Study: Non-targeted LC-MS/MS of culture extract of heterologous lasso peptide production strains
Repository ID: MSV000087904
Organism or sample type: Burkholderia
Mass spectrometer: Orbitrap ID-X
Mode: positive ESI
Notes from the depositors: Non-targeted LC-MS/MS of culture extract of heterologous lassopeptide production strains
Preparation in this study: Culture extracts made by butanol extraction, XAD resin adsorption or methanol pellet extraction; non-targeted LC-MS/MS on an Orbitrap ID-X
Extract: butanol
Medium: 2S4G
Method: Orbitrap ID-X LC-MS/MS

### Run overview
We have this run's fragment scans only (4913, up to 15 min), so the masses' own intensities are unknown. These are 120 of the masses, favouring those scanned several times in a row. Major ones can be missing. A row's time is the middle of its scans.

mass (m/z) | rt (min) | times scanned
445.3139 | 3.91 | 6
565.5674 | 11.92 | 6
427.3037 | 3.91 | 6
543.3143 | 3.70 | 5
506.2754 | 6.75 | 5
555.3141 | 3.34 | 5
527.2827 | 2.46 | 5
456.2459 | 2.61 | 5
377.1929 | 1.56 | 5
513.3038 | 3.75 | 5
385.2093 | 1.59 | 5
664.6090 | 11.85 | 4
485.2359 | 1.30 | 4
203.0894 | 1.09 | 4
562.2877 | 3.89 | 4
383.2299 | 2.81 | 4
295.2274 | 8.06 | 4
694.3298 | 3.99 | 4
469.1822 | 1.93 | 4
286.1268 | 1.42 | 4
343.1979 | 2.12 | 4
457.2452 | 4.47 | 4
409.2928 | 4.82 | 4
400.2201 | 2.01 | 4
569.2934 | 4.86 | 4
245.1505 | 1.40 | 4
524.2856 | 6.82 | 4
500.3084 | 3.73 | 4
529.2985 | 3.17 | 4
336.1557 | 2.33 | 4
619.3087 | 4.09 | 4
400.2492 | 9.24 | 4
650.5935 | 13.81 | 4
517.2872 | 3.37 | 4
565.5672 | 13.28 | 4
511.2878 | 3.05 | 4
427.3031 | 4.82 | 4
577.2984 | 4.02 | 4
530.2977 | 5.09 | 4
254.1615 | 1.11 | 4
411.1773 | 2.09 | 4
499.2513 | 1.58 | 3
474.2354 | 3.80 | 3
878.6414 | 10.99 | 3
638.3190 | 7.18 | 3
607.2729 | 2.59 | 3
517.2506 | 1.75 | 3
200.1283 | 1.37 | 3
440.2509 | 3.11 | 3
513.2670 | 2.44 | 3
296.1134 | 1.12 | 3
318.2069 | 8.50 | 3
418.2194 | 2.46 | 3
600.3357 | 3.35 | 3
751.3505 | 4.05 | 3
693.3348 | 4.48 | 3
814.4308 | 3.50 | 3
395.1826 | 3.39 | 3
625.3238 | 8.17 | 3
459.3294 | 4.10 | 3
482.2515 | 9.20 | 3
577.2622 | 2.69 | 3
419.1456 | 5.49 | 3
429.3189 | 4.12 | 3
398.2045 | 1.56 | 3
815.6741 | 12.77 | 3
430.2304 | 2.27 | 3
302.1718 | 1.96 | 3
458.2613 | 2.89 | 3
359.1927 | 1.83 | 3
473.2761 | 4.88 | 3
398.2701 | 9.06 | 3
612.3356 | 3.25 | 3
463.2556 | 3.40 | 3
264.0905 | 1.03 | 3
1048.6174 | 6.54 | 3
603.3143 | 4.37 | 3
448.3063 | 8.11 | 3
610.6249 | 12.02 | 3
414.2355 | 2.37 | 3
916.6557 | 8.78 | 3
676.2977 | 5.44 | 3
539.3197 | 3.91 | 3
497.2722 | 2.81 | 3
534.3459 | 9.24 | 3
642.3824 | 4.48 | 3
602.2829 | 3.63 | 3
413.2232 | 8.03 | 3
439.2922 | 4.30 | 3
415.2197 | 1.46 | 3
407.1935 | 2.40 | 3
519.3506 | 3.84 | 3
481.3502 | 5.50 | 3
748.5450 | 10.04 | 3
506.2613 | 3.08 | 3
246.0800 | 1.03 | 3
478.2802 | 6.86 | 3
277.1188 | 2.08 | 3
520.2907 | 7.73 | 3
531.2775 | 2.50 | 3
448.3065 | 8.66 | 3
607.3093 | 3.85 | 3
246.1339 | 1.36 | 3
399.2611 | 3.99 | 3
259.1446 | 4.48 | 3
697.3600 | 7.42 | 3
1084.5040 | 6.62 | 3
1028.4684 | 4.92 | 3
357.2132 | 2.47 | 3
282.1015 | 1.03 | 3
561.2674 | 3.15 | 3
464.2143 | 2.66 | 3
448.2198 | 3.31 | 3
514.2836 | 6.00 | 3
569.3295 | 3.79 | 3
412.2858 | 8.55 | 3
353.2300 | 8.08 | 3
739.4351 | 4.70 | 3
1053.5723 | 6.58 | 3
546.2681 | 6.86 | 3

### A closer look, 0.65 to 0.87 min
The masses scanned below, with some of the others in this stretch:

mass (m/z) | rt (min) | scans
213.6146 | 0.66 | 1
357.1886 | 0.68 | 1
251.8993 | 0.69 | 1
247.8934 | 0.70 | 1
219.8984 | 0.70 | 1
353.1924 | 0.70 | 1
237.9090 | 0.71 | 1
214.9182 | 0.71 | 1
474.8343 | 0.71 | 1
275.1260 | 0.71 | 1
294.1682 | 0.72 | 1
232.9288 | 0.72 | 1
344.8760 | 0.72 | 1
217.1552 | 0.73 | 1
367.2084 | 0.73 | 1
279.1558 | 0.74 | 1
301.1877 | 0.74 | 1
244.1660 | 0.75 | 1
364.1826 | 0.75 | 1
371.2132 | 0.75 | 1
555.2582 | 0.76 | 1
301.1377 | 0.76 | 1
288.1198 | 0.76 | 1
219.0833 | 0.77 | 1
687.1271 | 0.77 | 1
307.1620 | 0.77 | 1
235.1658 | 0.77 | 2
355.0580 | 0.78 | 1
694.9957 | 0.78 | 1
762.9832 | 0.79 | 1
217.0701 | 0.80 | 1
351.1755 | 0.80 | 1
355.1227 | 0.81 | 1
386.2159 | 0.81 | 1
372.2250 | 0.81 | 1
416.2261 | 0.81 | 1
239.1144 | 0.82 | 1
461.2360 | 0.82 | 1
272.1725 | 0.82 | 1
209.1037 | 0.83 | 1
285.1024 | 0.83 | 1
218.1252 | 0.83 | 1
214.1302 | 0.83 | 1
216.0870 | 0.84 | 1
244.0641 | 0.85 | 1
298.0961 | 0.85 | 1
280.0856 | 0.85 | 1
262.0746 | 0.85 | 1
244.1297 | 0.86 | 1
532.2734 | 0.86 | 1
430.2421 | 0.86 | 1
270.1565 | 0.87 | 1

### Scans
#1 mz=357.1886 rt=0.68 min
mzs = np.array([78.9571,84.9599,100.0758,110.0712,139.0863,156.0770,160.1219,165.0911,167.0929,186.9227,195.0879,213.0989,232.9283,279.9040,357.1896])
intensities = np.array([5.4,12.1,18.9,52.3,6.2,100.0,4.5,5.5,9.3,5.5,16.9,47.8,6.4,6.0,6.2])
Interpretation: Ion C14H25N6O5+, likely [M+H]+ of C14H24N6O5; structure open.
Possible structures for C14H24N6O5 [M+H]+ (probability):
- NCC(O)CCC(N)C(=O)NCC(=O)NC(Cc1cnc[nH]1)C(=O)O (in silico) 0.17
- other 0.83
Peak formulas, by exact mass:
- m/z 357.1896 C14H25N6O5+ precursor
- m/z 213.0989 C8H13N4O3+
- m/z 195.0879 C8H11N4O2+
- m/z 167.0929 C7H11N4O+
- m/z 165.0911 C10H13O2+
- m/z 156.0770 C6H10N3O2+
- m/z 139.0863 C7H11N2O+
- m/z 110.0712 C5H8N3+
- m/z 100.0758 C5H10NO+

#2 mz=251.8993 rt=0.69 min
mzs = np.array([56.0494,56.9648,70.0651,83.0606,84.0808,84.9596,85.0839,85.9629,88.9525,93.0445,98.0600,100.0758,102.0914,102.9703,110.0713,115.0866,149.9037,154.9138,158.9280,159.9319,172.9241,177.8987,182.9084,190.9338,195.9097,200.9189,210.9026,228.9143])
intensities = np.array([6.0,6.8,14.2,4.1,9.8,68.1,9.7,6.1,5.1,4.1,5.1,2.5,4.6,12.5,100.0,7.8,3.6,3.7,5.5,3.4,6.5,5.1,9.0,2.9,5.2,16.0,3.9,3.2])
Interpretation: No confident formula. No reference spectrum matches.

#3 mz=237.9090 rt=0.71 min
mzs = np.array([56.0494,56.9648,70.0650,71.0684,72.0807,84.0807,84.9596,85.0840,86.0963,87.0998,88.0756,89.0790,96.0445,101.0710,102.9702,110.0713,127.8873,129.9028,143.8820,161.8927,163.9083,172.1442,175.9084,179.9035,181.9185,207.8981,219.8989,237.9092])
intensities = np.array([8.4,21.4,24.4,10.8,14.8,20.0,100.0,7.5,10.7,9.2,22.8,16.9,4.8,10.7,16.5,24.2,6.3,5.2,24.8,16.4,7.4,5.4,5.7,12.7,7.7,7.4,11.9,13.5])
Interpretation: Precursor loses H2O to 219.8989. No confident formula. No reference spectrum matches.

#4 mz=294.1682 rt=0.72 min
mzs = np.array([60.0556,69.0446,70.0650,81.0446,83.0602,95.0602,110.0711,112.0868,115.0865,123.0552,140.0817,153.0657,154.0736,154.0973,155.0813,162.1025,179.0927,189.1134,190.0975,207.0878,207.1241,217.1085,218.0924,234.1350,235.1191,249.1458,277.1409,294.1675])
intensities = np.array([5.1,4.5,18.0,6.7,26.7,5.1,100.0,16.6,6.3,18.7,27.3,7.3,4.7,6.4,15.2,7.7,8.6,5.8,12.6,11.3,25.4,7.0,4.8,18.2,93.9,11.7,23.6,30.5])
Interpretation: Ion C12H20N7O2+, likely [M+H]+ of C12H19N7O2; structure open. Likely class: Carboxylic acids and derivatives.
Peak formulas, by exact mass:
- m/z 294.1675 C12H20N7O2+ precursor
- m/z 277.1409 C12H17N6O2+ (NH3 lost)
- m/z 249.1458 C11H17N6O+ (CH3NO lost)
- m/z 235.1191 C11H15N4O2+ (CH5N3 lost)
- m/z 234.1350 C11H16N5O+ (CH4N2O lost)
- m/z 217.1085 C11H13N4O+ (CH7N3O lost)
- m/z 207.1241 C10H15N4O+ (C2H5N3O lost)
- m/z 207.0878 C9H11N4O2+ (C3H9N3 lost)
- m/z 190.0975 C10H12N3O+
- m/z 189.1134 C10H13N4+
- m/z 179.0927 C8H11N4O+
- m/z 162.1025 C9H12N3+
- m/z 155.0813 C7H11N2O2+
- m/z 154.0973 C7H12N3O+
- m/z 153.0657 C7H9N2O2+
- m/z 140.0817 C6H10N3O+
- m/z 123.0552 C6H7N2O+
- m/z 115.0865 C5H11N2O+
- m/z 112.0868 C5H10N3+
- m/z 110.0711 C5H8N3+
- m/z 95.0602 C5H7N2+
- m/z 83.0602 C4H7N2+
- m/z 81.0446 C4H5N2+
- m/z 70.0650 C4H8N+
- m/z 69.0446 C3H5N2+

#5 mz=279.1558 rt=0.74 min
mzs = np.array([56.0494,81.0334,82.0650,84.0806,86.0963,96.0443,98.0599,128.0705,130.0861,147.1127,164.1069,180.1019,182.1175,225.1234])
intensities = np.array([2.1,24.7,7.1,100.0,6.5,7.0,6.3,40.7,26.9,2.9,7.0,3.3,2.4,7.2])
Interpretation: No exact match. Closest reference: fructosyl-lysine, NC(CCCCNCC(=O)C(O)C(O)C(O)CO)C(=O)O ([M+H]+ 309.1656), shifted by -30.0106 (-CH2O). Likely C11H22N2O6, observed as [M+H]+. The link is tentative.
Peak formulas, by exact mass:
- m/z 225.1234 C11H17N2O3+ (3 H2O lost)
- m/z 182.1175 C10H16NO2+
- m/z 180.1019 C10H14NO2+
- m/z 164.1069 C10H14NO+
- m/z 147.1127 C6H15N2O2+
- m/z 130.0861 C6H12NO2+
- m/z 128.0705 C6H10NO2+
- m/z 98.0599 C5H8NO+
- m/z 96.0443 C5H6NO+
- m/z 86.0963 C5H12N+
- m/z 84.0806 C5H10N+
- m/z 82.0650 C5H8N+
- m/z 81.0334 C5H5O+

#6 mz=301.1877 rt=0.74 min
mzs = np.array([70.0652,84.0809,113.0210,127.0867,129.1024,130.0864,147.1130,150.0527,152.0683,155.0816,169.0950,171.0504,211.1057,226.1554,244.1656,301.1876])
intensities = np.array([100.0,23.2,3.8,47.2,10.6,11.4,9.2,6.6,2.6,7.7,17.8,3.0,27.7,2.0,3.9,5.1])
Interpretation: Tentatively glycylprolyllysine, NCCCCC(NC(=O)C1CCCN1C(=O)CN)C(=O)O or a related isomer (C13H24N4O4, [M+H]+). Likely class: Polypeptides.
Peak formulas, by exact mass:
- m/z 301.1876 C13H25N4O4+ precursor
- m/z 155.0816 C7H11N2O2+
- m/z 147.1130 C6H15N2O2+
- m/z 130.0864 C6H12NO2+
- m/z 129.1024 C6H13N2O+
- m/z 127.0867 C6H11N2O+
- m/z 84.0809 C5H10N+
- m/z 70.0652 C4H8N+

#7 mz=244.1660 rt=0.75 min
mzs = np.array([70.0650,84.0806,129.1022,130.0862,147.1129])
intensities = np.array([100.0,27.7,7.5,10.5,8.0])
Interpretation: Tentatively Lysylproline, NCCCCC(N)C(=O)N1CCCC1C(=O)O or a related isomer (C11H21N3O3, [M+H]+). Likely class: Carboxylic acids and derivatives.
Possible structures for C11H21N3O3 [M+H]+ (probability):
- Lysylproline, NCCCCC(N)C(=O)N1CCCC1C(=O)O 0.08
- prolyllysine, NCCCCC(NC(=O)C1CCCN1)C(=O)O 0.08
- other 0.84
Peak formulas, by exact mass:
- m/z 147.1129 C6H15N2O2+ (C5H7NO lost)
- m/z 130.0862 C6H12NO2+
- m/z 129.1022 C6H13N2O+
- m/z 84.0806 C5H10N+
- m/z 70.0650 C4H8N+

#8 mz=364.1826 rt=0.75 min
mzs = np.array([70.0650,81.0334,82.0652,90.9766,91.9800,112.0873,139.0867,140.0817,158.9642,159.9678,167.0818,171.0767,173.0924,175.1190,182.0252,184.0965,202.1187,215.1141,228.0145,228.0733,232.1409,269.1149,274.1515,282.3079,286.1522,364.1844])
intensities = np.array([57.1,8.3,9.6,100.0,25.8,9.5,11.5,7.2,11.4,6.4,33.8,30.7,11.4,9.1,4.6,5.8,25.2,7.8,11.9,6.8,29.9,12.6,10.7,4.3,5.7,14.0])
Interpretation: Precursor loses C5H8O4 to 232.1409. Low-mass fragments fit 173.0924 C7H13N2O3+, 171.0767 C7H11N2O3+, 167.0818 C8H11N2O2+, 140.0817 C6H10N3O+, 139.0867 C7H11N2O+, 112.0873 C5H10N3+, 82.0652 C5H8N+, 81.0334 C5H5O+, 70.0650 C4H8N+. No confident formula. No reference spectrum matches.

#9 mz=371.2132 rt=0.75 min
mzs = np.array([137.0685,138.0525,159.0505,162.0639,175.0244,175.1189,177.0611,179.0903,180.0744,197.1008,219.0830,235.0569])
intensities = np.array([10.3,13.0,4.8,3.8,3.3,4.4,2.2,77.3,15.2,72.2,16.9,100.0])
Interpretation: Ion formula C12H28N8NaO4+; adduct and structure open. Likely class: Carboxylic acids and derivatives.
Peak formulas, by exact mass:
- m/z 197.1008 C6H14N4NaO2+
- m/z 180.0744 C6H11N3NaO2+
- m/z 179.0903 C6H12N4NaO+
- m/z 175.1189 C6H15N4O2+
- m/z 137.0685 C5H10N2NaO+

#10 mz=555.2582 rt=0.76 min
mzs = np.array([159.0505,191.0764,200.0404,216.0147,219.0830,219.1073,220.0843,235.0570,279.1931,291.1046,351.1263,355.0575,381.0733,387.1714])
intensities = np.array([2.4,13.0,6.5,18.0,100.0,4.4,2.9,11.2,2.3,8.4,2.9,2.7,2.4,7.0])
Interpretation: Tentative composition C22H40N6NaO7S+. This ion alone may not settle the call.
Peak formulas, by exact mass:
- m/z 219.1073 C5H16N4NaO4+
- m/z 191.0764 C11H13NS+•

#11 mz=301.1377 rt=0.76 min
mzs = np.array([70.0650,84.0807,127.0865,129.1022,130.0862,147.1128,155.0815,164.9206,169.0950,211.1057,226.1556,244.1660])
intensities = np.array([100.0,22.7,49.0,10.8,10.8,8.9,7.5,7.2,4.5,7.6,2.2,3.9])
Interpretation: Comes out with scan 5, and together they fit one molecule, C11H22N2O6, as [M+H]+ there and [M+Na]+ here. The ion is then C11H22N2NaO6+.
Peak formulas, by exact mass:
- m/z 211.1057 C8H16N2NaO3+ (C3H6O3 lost)
- m/z 169.0950 C6H14N2NaO2+
- m/z 155.0815 C7H11N2O2+
- m/z 147.1128 C6H15N2O2+
- m/z 130.0862 C6H12NO2+
- m/z 129.1022 C6H13N2O+
- m/z 127.0865 C6H11N2O+
- m/z 84.0807 C5H10N+
- m/z 70.0650 C4H8N+

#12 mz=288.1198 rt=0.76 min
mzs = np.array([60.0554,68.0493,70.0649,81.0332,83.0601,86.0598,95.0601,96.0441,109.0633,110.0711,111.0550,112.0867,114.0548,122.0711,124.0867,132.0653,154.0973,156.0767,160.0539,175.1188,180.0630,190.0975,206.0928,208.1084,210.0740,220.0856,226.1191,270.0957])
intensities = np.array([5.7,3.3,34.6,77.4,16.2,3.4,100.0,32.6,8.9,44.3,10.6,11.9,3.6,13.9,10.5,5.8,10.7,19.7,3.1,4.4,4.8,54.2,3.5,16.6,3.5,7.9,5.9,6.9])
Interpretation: Tentative composition C11H18N3O6+. This scan alone may not settle the call.
Peak formulas, by exact mass:
- m/z 226.1191 C10H16N3O3+ (CH2O3 lost)
- m/z 208.1084 C10H14N3O2+ (CH4O4 lost)
- m/z 190.0975 C10H12N3O+
- m/z 156.0767 C6H10N3O2+
- m/z 154.0973 C7H12N3O+
- m/z 132.0653 C5H10NO3+
- m/z 124.0867 C6H10N3+
- m/z 122.0711 C6H8N3+
- m/z 112.0867 C5H10N3+
- m/z 111.0550 C5H7N2O+
- m/z 110.0711 C5H8N3+
- m/z 96.0441 C5H6NO+
- m/z 95.0601 C5H7N2+
- m/z 83.0601 C4H7N2+
- m/z 81.0332 C5H5O+
- m/z 70.0649 C4H8N+

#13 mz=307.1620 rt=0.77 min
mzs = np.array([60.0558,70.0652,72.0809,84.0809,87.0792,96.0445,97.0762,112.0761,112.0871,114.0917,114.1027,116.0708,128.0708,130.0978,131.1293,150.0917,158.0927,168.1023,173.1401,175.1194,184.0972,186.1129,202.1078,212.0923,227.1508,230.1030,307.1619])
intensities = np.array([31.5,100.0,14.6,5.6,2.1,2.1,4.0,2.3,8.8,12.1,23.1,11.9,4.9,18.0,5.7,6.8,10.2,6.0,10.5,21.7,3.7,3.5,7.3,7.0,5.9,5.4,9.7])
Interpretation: Ion C11H23N4O6+, likely [M+H]+ of C11H22N4O6; structure open.
Peak formulas, by exact mass:
- m/z 307.1619 C11H23N4O6+ precursor
- m/z 230.1030 C10H16NO5+ (CH7N3O lost)
- m/z 227.1508 C10H19N4O2+ (CH4O4 lost)
- m/z 212.0923 C10H14NO4+
- m/z 202.1078 C9H16NO4+
- m/z 175.1194 C6H15N4O2+
- m/z 173.1401 C7H17N4O+
- m/z 168.1023 C9H14NO2+
- m/z 158.0927 C6H12N3O2+
- m/z 150.0917 C9H12NO+
- m/z 131.1293 C5H15N4+
- m/z 130.0978 C5H12N3O+
- m/z 128.0708 C6H10NO2+
- m/z 116.0708 C5H10NO2+
- m/z 114.1027 C5H12N3+
- m/z 114.0917 C6H12NO+
- m/z 112.0871 C5H10N3+
- m/z 97.0762 C5H9N2+
- m/z 84.0809 C5H10N+
- m/z 72.0809 C4H10N+
- m/z 70.0652 C4H8N+

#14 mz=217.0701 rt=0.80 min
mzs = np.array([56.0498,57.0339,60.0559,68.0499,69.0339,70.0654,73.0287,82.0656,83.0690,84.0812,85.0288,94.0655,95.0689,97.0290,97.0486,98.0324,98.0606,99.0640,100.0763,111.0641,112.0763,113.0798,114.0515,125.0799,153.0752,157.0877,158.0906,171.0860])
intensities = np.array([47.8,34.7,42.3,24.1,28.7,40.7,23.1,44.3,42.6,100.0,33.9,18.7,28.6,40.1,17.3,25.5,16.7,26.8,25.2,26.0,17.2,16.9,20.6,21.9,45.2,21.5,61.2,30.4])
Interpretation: Precursor loses C5H8O4 to 85.0288. Low-mass fragments fit 112.0763 C6H10NO+, 98.0606 C5H8NO+, 97.0290 C5H5O2+, 94.0655 C6H8N+, 85.0288 C4H5O2+, 82.0656 C5H8N+, 73.0287 C3H5O2+, 70.0654 C4H8N+, 69.0339 C4H5O+, 68.0499 C4H6N+, 57.0339 C3H5O+, 56.0498 C3H6N+. No confident formula. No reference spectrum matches.

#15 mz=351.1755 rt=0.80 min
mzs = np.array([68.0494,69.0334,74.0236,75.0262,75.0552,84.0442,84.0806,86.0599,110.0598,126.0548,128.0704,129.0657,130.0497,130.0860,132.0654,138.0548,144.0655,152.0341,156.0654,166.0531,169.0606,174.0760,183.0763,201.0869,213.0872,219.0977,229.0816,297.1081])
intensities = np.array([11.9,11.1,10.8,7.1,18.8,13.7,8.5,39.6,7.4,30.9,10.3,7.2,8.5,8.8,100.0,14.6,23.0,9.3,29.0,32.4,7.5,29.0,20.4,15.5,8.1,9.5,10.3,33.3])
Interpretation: Ion C13H24N6NaO4+, likely [M+Na]+ of C13H24N6O4; structure open. This ion alone may not settle the call.
Peak formulas, by exact mass:
- m/z 213.0872 C9H13N2O4+
- m/z 183.0763 C8H11N2O3+
- m/z 169.0606 C7H9N2O3+
- m/z 166.0531 C11H6N2+•
- m/z 156.0654 C7H10NO3+
- m/z 152.0341 C7H6NO3+
- m/z 144.0655 C6H10NO3+
- m/z 138.0548 C7H8NO2+
- m/z 132.0654 C5H10NO3+
- m/z 130.0860 C6H12NO2+
- m/z 130.0497 C5H8NO3+
- m/z 129.0657 C5H9N2O2+
- m/z 128.0704 C6H10NO2+
- m/z 126.0548 C6H8NO2+
- m/z 110.0598 C6H8NO+
- m/z 86.0599 C4H8NO+
- m/z 84.0806 C5H10N+
- m/z 84.0442 C4H6NO+
- m/z 75.0552 C2H7N2O+
- m/z 74.0236 C2H4NO2+
- m/z 69.0334 C4H5O+
- m/z 68.0494 C4H6N+

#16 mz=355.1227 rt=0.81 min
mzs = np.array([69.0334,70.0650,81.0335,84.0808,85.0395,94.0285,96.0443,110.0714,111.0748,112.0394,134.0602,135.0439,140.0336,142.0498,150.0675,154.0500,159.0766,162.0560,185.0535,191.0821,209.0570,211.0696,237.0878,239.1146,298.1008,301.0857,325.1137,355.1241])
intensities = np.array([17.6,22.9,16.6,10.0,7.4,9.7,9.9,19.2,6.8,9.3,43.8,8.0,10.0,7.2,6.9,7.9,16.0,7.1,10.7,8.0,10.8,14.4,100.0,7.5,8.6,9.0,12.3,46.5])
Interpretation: Tentative composition C12H20N4NaO7+. This scan alone may not settle the call.
Peak formulas, by exact mass:
- m/z 355.1241 C12H20N4NaO7+ precursor
- m/z 298.1008 C10H17N3NaO6+ (C2H3NO lost)
- m/z 239.1146 C10H15N4O3+
- m/z 237.0878 C11H13N2O4+
- m/z 211.0696 C7H12N2NaO4+
- m/z 191.0821 C10H11N2O2+
- m/z 185.0535 C5H10N2NaO4+
- m/z 159.0766 C6H11N2O3+
- m/z 154.0500 C7H8NO3+
- m/z 142.0498 C6H8NO3+
- m/z 140.0336 C6H6NO3+
- m/z 135.0439 C8H7O2+
- m/z 134.0602 C8H8NO+
- m/z 112.0394 C5H6NO2+
- m/z 110.0714 C5H8N3+
- m/z 96.0443 C5H6NO+
- m/z 94.0285 C5H4NO+
- m/z 85.0395 C3H5N2O+
- m/z 84.0808 C5H10N+
- m/z 81.0335 C5H5O+
- m/z 70.0650 C4H8N+
- m/z 69.0334 C4H5O+

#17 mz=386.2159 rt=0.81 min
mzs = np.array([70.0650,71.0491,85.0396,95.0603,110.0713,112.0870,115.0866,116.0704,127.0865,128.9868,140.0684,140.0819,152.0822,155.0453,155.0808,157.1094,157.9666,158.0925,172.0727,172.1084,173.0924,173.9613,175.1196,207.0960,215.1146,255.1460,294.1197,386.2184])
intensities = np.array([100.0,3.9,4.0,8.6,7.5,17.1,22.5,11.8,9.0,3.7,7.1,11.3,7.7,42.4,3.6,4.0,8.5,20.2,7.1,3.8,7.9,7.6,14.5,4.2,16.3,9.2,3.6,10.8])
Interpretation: Low-mass fragments fit 173.0924 C7H13N2O3+, 158.0925 C6H12N3O2+, 155.0453 C6H7N2O3+, 152.0822 C7H10N3O+, 140.0819 C6H10N3O+, 127.0865 C6H11N2O+, 116.0704 C5H10NO2+, 115.0866 C5H11N2O+, 112.0870 C5H10N3+, 110.0713 C5H8N3+, 95.0603 C5H7N2+, 70.0650 C4H8N+. No confident formula. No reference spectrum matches.

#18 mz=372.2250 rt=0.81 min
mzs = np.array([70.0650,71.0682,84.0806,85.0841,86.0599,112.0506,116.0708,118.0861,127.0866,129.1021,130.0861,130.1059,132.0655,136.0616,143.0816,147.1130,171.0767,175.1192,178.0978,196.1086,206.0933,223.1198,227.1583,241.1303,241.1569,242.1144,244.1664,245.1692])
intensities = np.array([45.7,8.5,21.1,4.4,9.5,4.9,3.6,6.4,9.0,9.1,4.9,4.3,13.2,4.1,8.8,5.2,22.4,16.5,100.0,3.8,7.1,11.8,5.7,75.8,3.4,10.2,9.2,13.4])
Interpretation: Ion C16H30N5O5+, likely [M+H]+ of C16H29N5O5; structure open. Likely class: Polypeptides. This scan alone may not settle the call.
Possible structures for C16H29N5O5 [M+H]+ (probability):
- CC(N)C(=O)NCC(=O)N1CCCC1C(=O)NC(CCCCN)C(=O)O (in silico) 0.19
- other 0.81
Peak formulas, by exact mass:
- m/z 244.1664 C11H22N3O3+
- m/z 242.1144 C10H16N3O4+
- m/z 241.1303 C10H17N4O3+
- m/z 223.1198 C10H15N4O2+
- m/z 178.0978 C9H12N3O+
- m/z 175.1192 C6H15N4O2+
- m/z 171.0767 C7H11N2O3+
- m/z 147.1130 C6H15N2O2+
- m/z 143.0816 C6H11N2O2+
- m/z 136.0616 C5H6N5+
- m/z 132.0655 C5H10NO3+
- m/z 130.0861 C6H12NO2+
- m/z 129.1021 C6H13N2O+
- m/z 127.0866 C6H11N2O+
- m/z 118.0861 C5H12NO2+
- m/z 112.0506 C4H6N3O+
- m/z 86.0599 C4H8NO+
- m/z 84.0806 C5H10N+
- m/z 70.0650 C4H8N+

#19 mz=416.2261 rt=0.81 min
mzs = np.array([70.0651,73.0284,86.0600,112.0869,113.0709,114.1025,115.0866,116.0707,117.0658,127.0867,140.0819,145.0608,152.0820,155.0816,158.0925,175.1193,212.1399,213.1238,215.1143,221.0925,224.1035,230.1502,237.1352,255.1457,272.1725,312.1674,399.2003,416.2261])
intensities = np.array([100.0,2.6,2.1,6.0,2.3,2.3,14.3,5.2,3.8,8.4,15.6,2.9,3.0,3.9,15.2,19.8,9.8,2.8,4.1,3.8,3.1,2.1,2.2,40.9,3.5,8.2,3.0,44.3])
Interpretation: Ion C16H30N7O6+, likely [M+H]+ of C16H29N7O6; structure open. Likely class: Polypeptides.
Peak formulas, by exact mass:
- m/z 416.2261 C16H30N7O6+ precursor
- m/z 312.1674 C13H22N5O4+
- m/z 255.1457 C11H19N4O3+
- m/z 215.1143 C8H15N4O3+
- m/z 212.1399 C10H18N3O2+
- m/z 175.1193 C6H15N4O2+
- m/z 158.0925 C6H12N3O2+
- m/z 140.0819 C6H10N3O+
- m/z 127.0867 C6H11N2O+
- m/z 116.0707 C5H10NO2+
- m/z 115.0866 C5H11N2O+
- m/z 112.0869 C5H10N3+
- m/z 70.0651 C4H8N+

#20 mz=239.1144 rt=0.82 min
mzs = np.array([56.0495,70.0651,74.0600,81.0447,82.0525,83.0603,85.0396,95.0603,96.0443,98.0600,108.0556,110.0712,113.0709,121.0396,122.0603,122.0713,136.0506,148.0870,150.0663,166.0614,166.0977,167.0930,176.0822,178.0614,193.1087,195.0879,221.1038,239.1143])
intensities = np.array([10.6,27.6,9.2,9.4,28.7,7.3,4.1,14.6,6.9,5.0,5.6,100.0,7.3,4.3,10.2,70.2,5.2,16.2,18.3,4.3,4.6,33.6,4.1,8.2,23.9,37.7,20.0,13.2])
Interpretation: Ion C10H15N4O3+, likely [M+H]+ of C10H14N4O3; structure open. Likely class: Carboxylic acids and derivatives.
Possible structures (probability):
- CC(O)C1NC(=O)C(Cc2cnc[nH]2)NC1=O as [M+H]+ (in silico) 0.13
- Thr-His, CC(O)C(N)C(=O)NC(Cc1cnc[nH]1)C(=O)O as [M+H-H2O]+ 0.10
- other 0.77
Peak formulas, by exact mass:
- m/z 239.1143 C10H15N4O3+ precursor
- m/z 221.1038 C10H13N4O2+ (H2O lost)
- m/z 195.0879 C8H11N4O2+ (C2H4O lost)
- m/z 193.1087 C9H13N4O+ (CH2O2 lost)
- m/z 178.0614 C8H8N3O2+ (C2H7NO lost)
- m/z 176.0822 C9H10N3O+ (CH5NO2 lost)
- m/z 167.0930 C7H11N4O+ (C3H4O2 lost)
- m/z 166.0977 C8H12N3O+ (C2H3NO2 lost)
- m/z 166.0614 C7H8N3O2+ (C3H7NO lost)
- m/z 150.0663 C7H8N3O+ (C3H7NO2 lost)
- m/z 148.0870 C8H10N3+ (C2H5NO3 lost)
- m/z 136.0506 C6H6N3O+
- m/z 122.0713 C6H8N3+
- m/z 122.0603 C7H8NO+
- m/z 121.0396 C6H5N2O+
- m/z 113.0709 C5H9N2O+
- m/z 110.0712 C5H8N3+
- m/z 108.0556 C5H6N3+
- m/z 98.0600 C5H8NO+
- m/z 96.0443 C5H6NO+
- m/z 95.0603 C5H7N2+
- m/z 85.0396 C3H5N2O+
- m/z 83.0603 C4H7N2+
- m/z 81.0447 C4H5N2+
- m/z 74.0600 C3H8NO+
- m/z 70.0651 C4H8N+
- m/z 56.0495 C3H6N+

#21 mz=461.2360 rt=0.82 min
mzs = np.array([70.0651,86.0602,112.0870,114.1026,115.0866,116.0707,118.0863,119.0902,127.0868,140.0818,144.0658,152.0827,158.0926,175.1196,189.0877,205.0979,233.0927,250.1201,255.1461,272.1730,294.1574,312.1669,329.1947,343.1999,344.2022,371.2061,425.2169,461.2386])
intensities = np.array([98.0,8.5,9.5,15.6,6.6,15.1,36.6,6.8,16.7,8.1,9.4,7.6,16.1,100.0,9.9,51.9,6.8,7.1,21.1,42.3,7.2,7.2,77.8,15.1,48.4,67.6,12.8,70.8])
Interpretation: Precursor loses C5H8O4 to 329.1947. Low-mass fragments fit 158.0926 C6H12N3O2+, 144.0658 C6H10NO3+, 140.0818 C6H10N3O+, 127.0868 C6H11N2O+, 118.0863 C5H12NO2+, 116.0707 C5H10NO2+, 115.0866 C5H11N2O+, 114.1026 C5H12N3+, 112.0870 C5H10N3+, 86.0602 C4H8NO+, 70.0651 C4H8N+. Ranked ion formulas (unconfirmed): C18H33N6O8+ 0.13. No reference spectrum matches.

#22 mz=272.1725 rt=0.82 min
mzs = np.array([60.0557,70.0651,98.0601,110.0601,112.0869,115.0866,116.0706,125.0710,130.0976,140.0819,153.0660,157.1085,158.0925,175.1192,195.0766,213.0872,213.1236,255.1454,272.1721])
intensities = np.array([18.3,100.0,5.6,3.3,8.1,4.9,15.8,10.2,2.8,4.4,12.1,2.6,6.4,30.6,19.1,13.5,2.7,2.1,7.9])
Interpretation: Ion formula C11H22N5O3+; adduct and structure open. Likely class: Carboxylic acids and derivatives.
Peak formulas, by exact mass:
- m/z 272.1721 C11H22N5O3+ precursor
- m/z 175.1192 C6H15N4O2+ (C5H7NO lost)
- m/z 158.0925 C6H12N3O2+
- m/z 153.0660 C7H9N2O2+
- m/z 140.0819 C6H10N3O+
- m/z 125.0710 C6H9N2O+
- m/z 116.0706 C5H10NO2+
- m/z 115.0866 C5H11N2O+
- m/z 112.0869 C5H10N3+
- m/z 98.0601 C5H8NO+
- m/z 70.0651 C4H8N+

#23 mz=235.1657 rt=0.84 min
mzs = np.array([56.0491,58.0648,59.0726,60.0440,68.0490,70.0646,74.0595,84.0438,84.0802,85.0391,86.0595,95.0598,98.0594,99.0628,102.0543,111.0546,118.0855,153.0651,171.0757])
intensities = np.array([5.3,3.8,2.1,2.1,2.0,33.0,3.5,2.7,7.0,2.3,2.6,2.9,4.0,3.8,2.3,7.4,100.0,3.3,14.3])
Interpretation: Ion formula C10H23N2O4+; adduct and structure open.
Peak formulas, by exact mass:
- m/z 118.0855 C5H12NO2+
- m/z 111.0546 C5H7N2O+
- m/z 84.0802 C5H10N+
- m/z 70.0646 C4H8N+
- m/z 56.0491 C3H6N+

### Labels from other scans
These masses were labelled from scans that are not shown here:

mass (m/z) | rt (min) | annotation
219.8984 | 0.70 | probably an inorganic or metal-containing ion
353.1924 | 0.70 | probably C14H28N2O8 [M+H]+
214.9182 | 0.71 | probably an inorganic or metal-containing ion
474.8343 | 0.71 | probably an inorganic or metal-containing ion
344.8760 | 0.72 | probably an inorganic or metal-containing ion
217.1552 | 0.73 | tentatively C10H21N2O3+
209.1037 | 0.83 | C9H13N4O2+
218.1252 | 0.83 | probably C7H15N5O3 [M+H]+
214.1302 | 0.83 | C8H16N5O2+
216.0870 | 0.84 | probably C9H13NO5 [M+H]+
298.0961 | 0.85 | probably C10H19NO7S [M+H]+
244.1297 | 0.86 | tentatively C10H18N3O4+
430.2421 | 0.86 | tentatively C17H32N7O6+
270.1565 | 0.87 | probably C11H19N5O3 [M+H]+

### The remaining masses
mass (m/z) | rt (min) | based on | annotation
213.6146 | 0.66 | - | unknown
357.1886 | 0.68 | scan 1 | probably C14H24N6O5 [M+H]+
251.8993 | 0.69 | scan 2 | unknown
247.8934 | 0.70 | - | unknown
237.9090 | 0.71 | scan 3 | unknown
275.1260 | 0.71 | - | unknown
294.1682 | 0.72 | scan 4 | probably C12H19N7O2 [M+H]+
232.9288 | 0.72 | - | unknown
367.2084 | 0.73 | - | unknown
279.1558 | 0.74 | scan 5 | probably C11H22N2O6 [M+H]+
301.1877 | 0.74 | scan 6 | tentatively glycylprolyllysine or an isomer, C13H24N4O4 [M+H]+
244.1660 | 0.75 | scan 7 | tentatively Lysylproline or an isomer, C11H21N3O3 [M+H]+
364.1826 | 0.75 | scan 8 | unknown
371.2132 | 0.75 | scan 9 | C12H28N8NaO4+
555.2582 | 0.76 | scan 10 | tentatively C22H40N6NaO7S+
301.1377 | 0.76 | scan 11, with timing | probably [M+Na]+ of the molecule that gives 279.1558 (C11H22N2O6)
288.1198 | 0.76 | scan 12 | tentatively C11H18N3O6+
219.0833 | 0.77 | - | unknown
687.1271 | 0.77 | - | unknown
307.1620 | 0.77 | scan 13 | probably C11H22N4O6 [M+H]+
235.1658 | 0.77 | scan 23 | C10H23N2O4+
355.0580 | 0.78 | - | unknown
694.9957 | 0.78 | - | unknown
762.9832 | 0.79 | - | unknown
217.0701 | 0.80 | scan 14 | unknown
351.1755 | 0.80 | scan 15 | probably C13H24N6O4 [M+Na]+
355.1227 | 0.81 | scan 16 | tentatively C12H20N4NaO7+
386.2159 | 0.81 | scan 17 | unknown
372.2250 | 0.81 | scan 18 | probably C16H29N5O5 [M+H]+
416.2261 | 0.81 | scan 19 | probably C16H29N7O6 [M+H]+
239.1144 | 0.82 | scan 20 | probably C10H14N4O3 [M+H]+
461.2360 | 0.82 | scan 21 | unknown
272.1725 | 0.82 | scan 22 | C11H22N5O3+
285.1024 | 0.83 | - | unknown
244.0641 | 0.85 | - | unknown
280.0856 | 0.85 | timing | probably [M+H-H2O]+ of the molecule that gives 298.0961 (C10H19NO7S)
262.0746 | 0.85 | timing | probably [M+H-2H2O]+ of the molecule that gives 298.0961 (C10H19NO7S)
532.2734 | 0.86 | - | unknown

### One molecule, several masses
- At 0.74 min, 2 masses probably come from one molecule, C11H22N2O6: 279.1558 [M+H]+ and 301.1377 [M+Na]+.
- At 0.85 min, 3 masses probably come from one molecule, C10H19NO7S: 298.0961 [M+H]+, 280.0856 [M+H-H2O]+ and 262.0746 [M+H-2H2O]+.